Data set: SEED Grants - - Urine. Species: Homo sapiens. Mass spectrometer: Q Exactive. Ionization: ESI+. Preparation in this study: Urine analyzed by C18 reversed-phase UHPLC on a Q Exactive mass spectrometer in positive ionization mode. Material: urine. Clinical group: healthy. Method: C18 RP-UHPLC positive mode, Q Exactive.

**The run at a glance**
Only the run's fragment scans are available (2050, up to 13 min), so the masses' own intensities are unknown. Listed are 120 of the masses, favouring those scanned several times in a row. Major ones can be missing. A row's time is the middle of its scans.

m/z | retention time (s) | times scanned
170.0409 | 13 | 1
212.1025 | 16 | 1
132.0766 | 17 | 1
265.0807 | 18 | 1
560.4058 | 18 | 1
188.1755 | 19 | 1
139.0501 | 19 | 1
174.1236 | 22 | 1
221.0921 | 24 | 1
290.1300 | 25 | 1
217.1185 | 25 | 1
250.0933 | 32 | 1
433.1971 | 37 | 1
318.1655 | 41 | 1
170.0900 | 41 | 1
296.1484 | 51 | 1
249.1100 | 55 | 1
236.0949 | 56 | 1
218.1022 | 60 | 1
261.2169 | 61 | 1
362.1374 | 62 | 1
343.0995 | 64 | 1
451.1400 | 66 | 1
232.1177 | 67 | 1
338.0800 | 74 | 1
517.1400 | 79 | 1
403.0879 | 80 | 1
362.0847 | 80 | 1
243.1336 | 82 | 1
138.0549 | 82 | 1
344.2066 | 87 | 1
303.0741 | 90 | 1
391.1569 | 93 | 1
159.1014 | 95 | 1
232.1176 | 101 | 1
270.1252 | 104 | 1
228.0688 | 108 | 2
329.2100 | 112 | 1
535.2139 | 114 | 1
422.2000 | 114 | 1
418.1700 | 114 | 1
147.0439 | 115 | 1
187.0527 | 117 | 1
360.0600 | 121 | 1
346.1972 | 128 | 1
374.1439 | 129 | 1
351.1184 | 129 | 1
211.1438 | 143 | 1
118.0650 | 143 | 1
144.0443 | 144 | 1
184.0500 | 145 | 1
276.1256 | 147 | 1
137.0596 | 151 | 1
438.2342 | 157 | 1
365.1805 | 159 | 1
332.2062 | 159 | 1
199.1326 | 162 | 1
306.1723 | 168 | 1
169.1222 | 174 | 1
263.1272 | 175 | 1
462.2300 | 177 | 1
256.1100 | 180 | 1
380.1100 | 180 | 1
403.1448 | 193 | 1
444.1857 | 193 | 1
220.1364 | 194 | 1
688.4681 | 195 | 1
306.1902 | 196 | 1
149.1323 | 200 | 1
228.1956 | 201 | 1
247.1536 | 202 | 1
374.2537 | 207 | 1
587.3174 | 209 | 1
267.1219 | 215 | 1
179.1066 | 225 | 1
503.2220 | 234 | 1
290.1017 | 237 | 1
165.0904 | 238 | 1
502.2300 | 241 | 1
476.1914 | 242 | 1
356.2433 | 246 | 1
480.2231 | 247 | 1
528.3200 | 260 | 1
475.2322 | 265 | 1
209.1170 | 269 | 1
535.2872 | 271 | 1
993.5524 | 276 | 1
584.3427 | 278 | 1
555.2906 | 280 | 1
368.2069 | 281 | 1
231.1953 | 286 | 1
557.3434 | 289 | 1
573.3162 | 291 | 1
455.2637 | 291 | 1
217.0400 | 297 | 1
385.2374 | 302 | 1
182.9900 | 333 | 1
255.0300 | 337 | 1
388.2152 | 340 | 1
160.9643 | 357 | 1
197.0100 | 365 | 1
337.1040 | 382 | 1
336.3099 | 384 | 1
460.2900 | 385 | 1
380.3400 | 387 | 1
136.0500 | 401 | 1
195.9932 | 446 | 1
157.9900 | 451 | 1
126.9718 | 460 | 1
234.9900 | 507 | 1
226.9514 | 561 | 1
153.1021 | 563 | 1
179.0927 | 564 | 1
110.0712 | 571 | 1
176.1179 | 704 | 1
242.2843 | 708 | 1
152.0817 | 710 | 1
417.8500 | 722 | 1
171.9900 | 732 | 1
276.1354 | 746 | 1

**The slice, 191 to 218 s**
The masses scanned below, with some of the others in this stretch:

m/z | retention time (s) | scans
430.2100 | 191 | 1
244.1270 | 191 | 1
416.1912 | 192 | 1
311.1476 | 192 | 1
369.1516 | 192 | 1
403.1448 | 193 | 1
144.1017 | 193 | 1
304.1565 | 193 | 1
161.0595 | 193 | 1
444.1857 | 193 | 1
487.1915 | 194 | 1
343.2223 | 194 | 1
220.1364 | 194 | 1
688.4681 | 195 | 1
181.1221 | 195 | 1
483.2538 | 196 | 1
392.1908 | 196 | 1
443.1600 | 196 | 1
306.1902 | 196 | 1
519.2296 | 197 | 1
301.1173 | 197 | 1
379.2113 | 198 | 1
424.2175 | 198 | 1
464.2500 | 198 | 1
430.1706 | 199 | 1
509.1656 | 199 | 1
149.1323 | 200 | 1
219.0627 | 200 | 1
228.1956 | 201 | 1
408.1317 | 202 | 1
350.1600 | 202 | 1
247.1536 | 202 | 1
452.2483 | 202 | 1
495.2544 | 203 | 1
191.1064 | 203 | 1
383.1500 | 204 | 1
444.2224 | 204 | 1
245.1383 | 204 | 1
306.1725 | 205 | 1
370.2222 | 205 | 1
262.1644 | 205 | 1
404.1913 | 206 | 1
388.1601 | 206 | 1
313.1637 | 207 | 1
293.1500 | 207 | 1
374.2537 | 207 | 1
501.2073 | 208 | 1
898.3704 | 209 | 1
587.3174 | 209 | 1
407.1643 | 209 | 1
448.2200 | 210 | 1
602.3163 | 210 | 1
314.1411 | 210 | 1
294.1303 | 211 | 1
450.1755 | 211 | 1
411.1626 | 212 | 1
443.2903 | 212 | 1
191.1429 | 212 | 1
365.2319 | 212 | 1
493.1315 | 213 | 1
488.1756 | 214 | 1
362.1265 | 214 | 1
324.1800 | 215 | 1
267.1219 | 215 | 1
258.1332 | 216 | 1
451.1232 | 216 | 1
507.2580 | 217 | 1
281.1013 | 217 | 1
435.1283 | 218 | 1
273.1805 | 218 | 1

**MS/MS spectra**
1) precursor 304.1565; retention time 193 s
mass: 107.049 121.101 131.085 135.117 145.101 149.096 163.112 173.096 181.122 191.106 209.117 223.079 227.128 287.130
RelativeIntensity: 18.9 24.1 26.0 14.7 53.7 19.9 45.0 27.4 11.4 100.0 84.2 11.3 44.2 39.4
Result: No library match. Candidate ion formulas, none certain: C14H26NO4S+ 0.82. If C14H26NO4S+: peaks explained: 209.117 C12H17O3+, 191.106 C12H15O2+. Neutral losses: NH3 to 287.130.

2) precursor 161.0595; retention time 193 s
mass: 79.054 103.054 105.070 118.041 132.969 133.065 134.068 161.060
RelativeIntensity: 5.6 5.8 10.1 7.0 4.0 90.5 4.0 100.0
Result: Fragments: 133.065 C9H9O+, 105.070 C8H9+, 103.054 C8H7+. Ion C10H9O2+, likely [M+H-H2O]+ of C10H10O3; structure open. (p = 0.80).
Candidates for C10H10O3 [M+H-H2O]+, with the chance of each: 3-Methoxycinnamic acid, COc1cccc(C=CC(=O)O)c1 (0.10); none of these (0.90)

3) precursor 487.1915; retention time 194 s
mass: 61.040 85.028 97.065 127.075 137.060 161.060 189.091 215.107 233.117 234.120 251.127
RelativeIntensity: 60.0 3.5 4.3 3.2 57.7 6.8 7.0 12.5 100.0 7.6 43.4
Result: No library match. Candidate ion formulas, none certain: C21H31N2O11+ 0.48.

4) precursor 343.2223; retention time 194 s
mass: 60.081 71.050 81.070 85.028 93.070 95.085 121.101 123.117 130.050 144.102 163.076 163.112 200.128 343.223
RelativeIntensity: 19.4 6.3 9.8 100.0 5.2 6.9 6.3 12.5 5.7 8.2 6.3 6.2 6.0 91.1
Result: Peaks explained: 123.117 C9H15+, 85.028 C4H5O2+, 81.070 C6H9+, 60.081 C3H10N+. Ion C17H31N2O5+, likely [M+H]+ of C17H30N2O5; structure open. (p = 0.80)

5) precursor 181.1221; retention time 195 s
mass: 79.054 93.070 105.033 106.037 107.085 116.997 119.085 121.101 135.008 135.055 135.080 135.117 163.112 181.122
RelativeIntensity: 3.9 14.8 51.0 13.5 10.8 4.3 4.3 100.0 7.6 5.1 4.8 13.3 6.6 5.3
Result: Fragment formulas: 163.112 C11H15O+, 135.117 C10H15+, 135.080 C9H11O+, 121.101 C9H13+, 107.085 C8H11+, 93.070 C7H9+. Composition C11H17O2+; not identified further. (p = 1.00)

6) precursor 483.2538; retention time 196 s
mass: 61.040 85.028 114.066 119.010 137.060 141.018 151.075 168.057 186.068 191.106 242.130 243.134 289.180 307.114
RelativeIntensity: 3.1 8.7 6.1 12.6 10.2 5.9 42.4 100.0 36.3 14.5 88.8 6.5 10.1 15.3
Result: Possibly a dimer of the ion at 242.130. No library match. Formula: undetermined. Small ions: 141.018 C6H5O4+, 114.066 C4H8N3O+, 85.028 C4H5O2+.

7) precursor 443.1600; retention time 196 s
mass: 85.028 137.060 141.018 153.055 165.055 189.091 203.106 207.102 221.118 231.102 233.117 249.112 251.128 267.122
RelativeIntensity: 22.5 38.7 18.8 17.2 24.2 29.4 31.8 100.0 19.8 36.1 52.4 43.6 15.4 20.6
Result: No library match. Candidate ion formulas, none certain: C26H23N2O5+ 0.48; C23H24FN2O6+ 0.16. Small ions: 153.055 C8H9O3+, 85.028 C4H5O2+.

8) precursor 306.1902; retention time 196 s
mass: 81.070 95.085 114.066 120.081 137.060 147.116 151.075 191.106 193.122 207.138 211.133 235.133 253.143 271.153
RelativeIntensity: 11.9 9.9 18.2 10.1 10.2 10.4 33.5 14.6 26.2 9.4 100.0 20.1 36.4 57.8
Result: Fragments: 271.153 C14H23O5+, 253.143 C14H21O4+, 235.133 C14H19O3+, 211.133 C12H19O3+, 193.122 C12H17O2+, 151.075 C9H11O2+. Tentative composition C14H28NO6+. (p = 0.56)

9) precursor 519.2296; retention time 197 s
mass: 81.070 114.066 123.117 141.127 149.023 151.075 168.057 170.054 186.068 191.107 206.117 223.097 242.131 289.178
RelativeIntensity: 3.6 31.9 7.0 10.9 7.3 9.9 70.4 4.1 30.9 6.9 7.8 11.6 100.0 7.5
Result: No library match. Formula: undetermined. Small ions: 123.117 C9H15+, 114.066 C4H8N3O+.

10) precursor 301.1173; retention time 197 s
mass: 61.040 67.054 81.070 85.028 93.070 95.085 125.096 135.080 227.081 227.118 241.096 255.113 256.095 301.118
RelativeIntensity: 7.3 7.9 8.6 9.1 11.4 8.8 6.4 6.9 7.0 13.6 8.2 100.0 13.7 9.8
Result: Assigned product ions: 255.113 C15H15N2O2+, 227.118 C14H15N2O+. Tentative composition C16H17N2O4+. (p = 0.76)

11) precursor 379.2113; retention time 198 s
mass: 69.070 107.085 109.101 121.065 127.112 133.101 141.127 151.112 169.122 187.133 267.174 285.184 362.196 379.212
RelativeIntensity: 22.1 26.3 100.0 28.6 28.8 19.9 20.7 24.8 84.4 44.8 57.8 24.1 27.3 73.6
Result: Ion C21H31O6+, likely [M+H]+ of C21H30O6; structure open. (p = 0.74)

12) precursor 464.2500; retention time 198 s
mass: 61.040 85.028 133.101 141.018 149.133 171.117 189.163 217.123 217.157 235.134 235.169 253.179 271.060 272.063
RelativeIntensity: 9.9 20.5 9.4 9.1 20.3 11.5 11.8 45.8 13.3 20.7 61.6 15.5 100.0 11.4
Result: Tentative composition C21H38NO10+. Another ion of the same compound would help confirm this. (p = 0.66)

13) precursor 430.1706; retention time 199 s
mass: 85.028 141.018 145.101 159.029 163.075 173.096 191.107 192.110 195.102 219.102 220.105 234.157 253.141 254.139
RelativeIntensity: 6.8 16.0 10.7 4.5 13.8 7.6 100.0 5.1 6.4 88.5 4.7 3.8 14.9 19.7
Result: Fragment formulas: 254.139 C13H20NO4+, 219.102 C13H15O3+, 191.107 C12H15O2+, 141.018 C6H5O4+. Ion C19H28NO10+, likely [M+NH4]+ of C19H24O10; structure open. (p = 0.97).
Candidates for C19H24O10 [M+NH4]+, with the chance of each: CC(Cc1ccc(C(C)C(=O)OC2OC(C(=O)O)C(O)C(O)C2O)cc1)C(=O)O (0.35); CC(Cc1ccc(C(C)C(=O)O)cc1)C(=O)OC1OC(C(=O)O)C(O)C(O)C1O (in silico) (0.04); none of these (0.61)

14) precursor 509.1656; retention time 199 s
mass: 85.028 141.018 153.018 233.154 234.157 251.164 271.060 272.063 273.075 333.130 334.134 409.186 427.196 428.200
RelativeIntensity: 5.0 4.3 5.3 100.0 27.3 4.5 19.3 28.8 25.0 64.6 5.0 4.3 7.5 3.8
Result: Assigned ions: 333.130 C16H22NaO6+, 273.075 C15H13O5+, 271.060 C15H11O5+, 233.154 C15H21O2+. Tentative composition C22H30NaO12+. (p = 0.51)

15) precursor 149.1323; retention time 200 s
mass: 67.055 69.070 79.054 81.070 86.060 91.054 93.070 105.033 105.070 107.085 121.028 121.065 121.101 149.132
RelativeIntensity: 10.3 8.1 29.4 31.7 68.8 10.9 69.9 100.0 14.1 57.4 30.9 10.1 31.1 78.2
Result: Peaks explained: 107.085 C8H11+, 93.070 C7H9+. Composition C11H17+; not identified further. (p = 1.00)

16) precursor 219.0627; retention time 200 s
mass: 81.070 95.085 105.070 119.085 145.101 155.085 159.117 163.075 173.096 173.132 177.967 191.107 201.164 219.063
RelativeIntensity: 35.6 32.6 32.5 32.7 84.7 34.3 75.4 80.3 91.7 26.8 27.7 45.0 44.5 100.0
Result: Composition C10H12NaO4+; not identified further. Another ion of the same compound would help confirm this.

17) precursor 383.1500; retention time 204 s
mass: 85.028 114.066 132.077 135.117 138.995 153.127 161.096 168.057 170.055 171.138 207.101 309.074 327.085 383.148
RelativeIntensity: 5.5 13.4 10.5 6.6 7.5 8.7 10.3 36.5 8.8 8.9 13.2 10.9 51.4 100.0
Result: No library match. Formula: undetermined. Small ions: 171.138 C10H19O2+, 135.117 C10H15+, 114.066 C4H8N3O+, 85.028 C4H5O2+.

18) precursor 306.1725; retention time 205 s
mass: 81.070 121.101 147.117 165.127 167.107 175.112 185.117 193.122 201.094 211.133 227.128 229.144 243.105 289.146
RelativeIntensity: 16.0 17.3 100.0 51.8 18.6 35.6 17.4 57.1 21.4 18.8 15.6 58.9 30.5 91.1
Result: Assigned ions: 289.146 C14H25O4S+, 229.144 C12H21O4+, 193.122 C12H17O2+, 147.117 C11H15+. Precursor ion composition C14H28NO4S+; no structure assigned.

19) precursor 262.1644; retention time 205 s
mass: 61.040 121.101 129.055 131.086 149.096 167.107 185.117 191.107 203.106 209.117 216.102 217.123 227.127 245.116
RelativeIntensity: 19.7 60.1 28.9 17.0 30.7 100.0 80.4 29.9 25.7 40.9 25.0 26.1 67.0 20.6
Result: Peaks explained: 227.127 C12H19O4+, 185.117 C10H17O3+, 167.107 C10H15O2+. Ion C12H24NO5+, likely [M+NH4]+ of C12H20O5; structure open. (p = 0.95)

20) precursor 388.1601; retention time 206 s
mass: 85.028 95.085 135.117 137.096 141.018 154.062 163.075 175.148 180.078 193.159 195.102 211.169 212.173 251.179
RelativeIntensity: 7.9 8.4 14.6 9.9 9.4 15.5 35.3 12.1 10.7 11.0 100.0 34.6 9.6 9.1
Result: Peaks explained: 211.169 C13H23O2+, 195.102 C11H15O3+, 163.075 C10H11O2+. Ion C17H26NO9+, likely [M+NH4]+ of C17H22O9; structure open. (p = 0.99) Class: Organooxygen compounds.

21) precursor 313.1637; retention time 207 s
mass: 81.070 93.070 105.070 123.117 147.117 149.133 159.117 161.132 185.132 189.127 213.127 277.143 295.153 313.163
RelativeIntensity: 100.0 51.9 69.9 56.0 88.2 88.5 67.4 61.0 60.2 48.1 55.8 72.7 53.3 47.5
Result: Ion C16H25O6+, likely [M+H]+ of C16H24O6; structure open. (p = 0.77)

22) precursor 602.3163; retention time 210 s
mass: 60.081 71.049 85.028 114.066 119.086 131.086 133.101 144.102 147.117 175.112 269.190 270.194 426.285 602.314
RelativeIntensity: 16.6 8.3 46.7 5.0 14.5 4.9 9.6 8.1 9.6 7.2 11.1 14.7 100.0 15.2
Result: Assigned ions: 426.285 C23H40NO6+, 85.028 C4H5O2+. Tentative composition C29H48NO12+. (p = 0.86) Class: Steroids and steroid derivatives.

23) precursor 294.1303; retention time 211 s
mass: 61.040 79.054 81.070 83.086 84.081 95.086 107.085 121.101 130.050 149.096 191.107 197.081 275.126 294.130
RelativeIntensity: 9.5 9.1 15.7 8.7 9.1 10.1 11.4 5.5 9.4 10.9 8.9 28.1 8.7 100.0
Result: Composition C13H21NNaO5+; not identified further. (p = 0.96) Class: Carboxylic acids and derivatives. Another ion of the same compound would help confirm this.

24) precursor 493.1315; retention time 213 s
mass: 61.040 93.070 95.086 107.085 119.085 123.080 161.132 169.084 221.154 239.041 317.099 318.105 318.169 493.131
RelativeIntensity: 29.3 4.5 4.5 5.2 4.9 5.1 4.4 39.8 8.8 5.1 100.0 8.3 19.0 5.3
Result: Fragment formulas: 317.099 C15H18NaO6+, 221.154 C14H21O2+, 169.084 C7H14NaO3+. Tentative composition C21H26NaO12+. (p = 0.65)

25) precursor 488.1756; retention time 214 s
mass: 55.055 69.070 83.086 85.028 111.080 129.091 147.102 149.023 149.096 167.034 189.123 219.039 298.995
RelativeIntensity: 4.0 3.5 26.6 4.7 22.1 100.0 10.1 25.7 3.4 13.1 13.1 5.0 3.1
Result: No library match. Formula: undetermined. Small ions: 147.102 C7H15O3+, 129.091 C7H13O2+, 111.080 C7H11O+, 83.086 C6H11+.

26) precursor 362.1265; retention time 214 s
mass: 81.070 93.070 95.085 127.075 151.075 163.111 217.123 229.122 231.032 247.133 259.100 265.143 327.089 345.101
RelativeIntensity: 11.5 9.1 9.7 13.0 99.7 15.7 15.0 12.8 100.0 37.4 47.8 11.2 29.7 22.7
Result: Fragments: 345.101 C15H21O7S+, 327.089 C15H19O6S+, 259.100 C12H19O4S+, 231.032 C9H11O5S+, 163.111 C11H15O+, 151.075 C9H11O2+. Ion C15H24NO7S+, likely [M+NH4]+ of C15H20O7S; structure open. (p = 0.96).
Candidates for C15H20O7S [M+NH4]+, with the chance of each: gamma-CEHC sulfate, Cc1c(OS(=O)(=O)O)cc2c(c1C)OC(C)(CCC(=O)O)CC2 (0.49); CC1(CCC(=O)O)CCc2cccc(CCOS(=O)(=O)O)c2O1 (0.03); none of these (0.48)

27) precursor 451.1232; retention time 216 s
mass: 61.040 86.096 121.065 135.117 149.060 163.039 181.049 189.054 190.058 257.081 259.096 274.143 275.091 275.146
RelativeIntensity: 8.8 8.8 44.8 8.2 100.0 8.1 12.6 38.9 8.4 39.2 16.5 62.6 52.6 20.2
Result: Tentative composition C21H23O11+. (p = 0.89)

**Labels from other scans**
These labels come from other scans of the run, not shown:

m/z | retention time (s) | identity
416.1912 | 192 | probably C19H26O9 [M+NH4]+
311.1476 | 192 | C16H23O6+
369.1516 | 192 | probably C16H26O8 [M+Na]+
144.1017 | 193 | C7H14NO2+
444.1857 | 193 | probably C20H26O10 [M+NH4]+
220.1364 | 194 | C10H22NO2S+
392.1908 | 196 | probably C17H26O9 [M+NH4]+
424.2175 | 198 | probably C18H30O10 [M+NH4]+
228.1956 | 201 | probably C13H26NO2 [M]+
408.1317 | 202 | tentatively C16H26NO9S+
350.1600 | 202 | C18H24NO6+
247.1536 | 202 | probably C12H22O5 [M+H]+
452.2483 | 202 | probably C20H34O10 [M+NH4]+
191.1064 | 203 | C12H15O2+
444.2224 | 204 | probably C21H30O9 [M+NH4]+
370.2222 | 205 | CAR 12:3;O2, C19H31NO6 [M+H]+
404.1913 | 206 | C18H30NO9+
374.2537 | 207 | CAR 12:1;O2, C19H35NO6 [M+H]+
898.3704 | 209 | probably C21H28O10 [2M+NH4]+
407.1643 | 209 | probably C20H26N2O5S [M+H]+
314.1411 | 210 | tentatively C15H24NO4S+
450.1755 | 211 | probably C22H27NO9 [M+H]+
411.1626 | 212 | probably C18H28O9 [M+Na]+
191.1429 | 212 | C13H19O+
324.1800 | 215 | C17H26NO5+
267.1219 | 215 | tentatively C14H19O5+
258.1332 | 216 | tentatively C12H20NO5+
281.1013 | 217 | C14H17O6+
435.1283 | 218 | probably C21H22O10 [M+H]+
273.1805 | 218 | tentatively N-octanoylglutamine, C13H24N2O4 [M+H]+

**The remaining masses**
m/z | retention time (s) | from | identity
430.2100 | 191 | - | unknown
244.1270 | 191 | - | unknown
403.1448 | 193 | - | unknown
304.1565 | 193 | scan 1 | unknown
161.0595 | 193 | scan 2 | probably C10H10O3 [M+H-H2O]+
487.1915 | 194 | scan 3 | unknown
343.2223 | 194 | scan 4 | probably C17H30N2O5 [M+H]+
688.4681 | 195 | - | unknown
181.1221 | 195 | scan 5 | C11H17O2+
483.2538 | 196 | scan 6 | unknown
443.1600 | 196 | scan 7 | unknown
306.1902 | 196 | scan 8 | tentatively C14H28NO6+
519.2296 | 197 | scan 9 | unknown
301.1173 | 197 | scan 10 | tentatively C16H17N2O4+
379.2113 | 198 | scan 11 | probably C21H30O6 [M+H]+
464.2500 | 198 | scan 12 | tentatively C21H38NO10+
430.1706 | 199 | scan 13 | probably C19H24O10 [M+NH4]+
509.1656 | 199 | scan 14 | tentatively C22H30NaO12+
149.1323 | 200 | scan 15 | C11H17+
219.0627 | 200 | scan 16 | probably C10H12NaO4+
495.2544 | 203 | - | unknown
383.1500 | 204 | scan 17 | unknown
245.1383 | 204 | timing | probably [M+H]+ of the molecule that gives 262.1644 (C12H20O5)
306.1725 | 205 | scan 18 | C14H28NO4S+
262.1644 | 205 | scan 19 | probably C12H20O5 [M+NH4]+
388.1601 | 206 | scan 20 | probably C17H22O9 [M+NH4]+
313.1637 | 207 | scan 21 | probably C16H24O6 [M+H]+
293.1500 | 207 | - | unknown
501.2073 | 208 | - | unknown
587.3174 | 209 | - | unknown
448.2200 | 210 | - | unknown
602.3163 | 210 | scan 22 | tentatively C29H48NO12+
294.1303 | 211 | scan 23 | probably C13H21NNaO5+
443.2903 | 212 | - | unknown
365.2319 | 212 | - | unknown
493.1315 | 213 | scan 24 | tentatively C21H26NaO12+
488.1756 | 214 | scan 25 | unknown
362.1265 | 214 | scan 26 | probably C15H20O7S [M+NH4]+
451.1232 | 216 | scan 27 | tentatively C21H23O11+
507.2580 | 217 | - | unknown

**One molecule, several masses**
- At 205 s, 2 masses probably come from one molecule, C12H20O5: 262.1644 [M+NH4]+ and 245.1383 [M+H]+.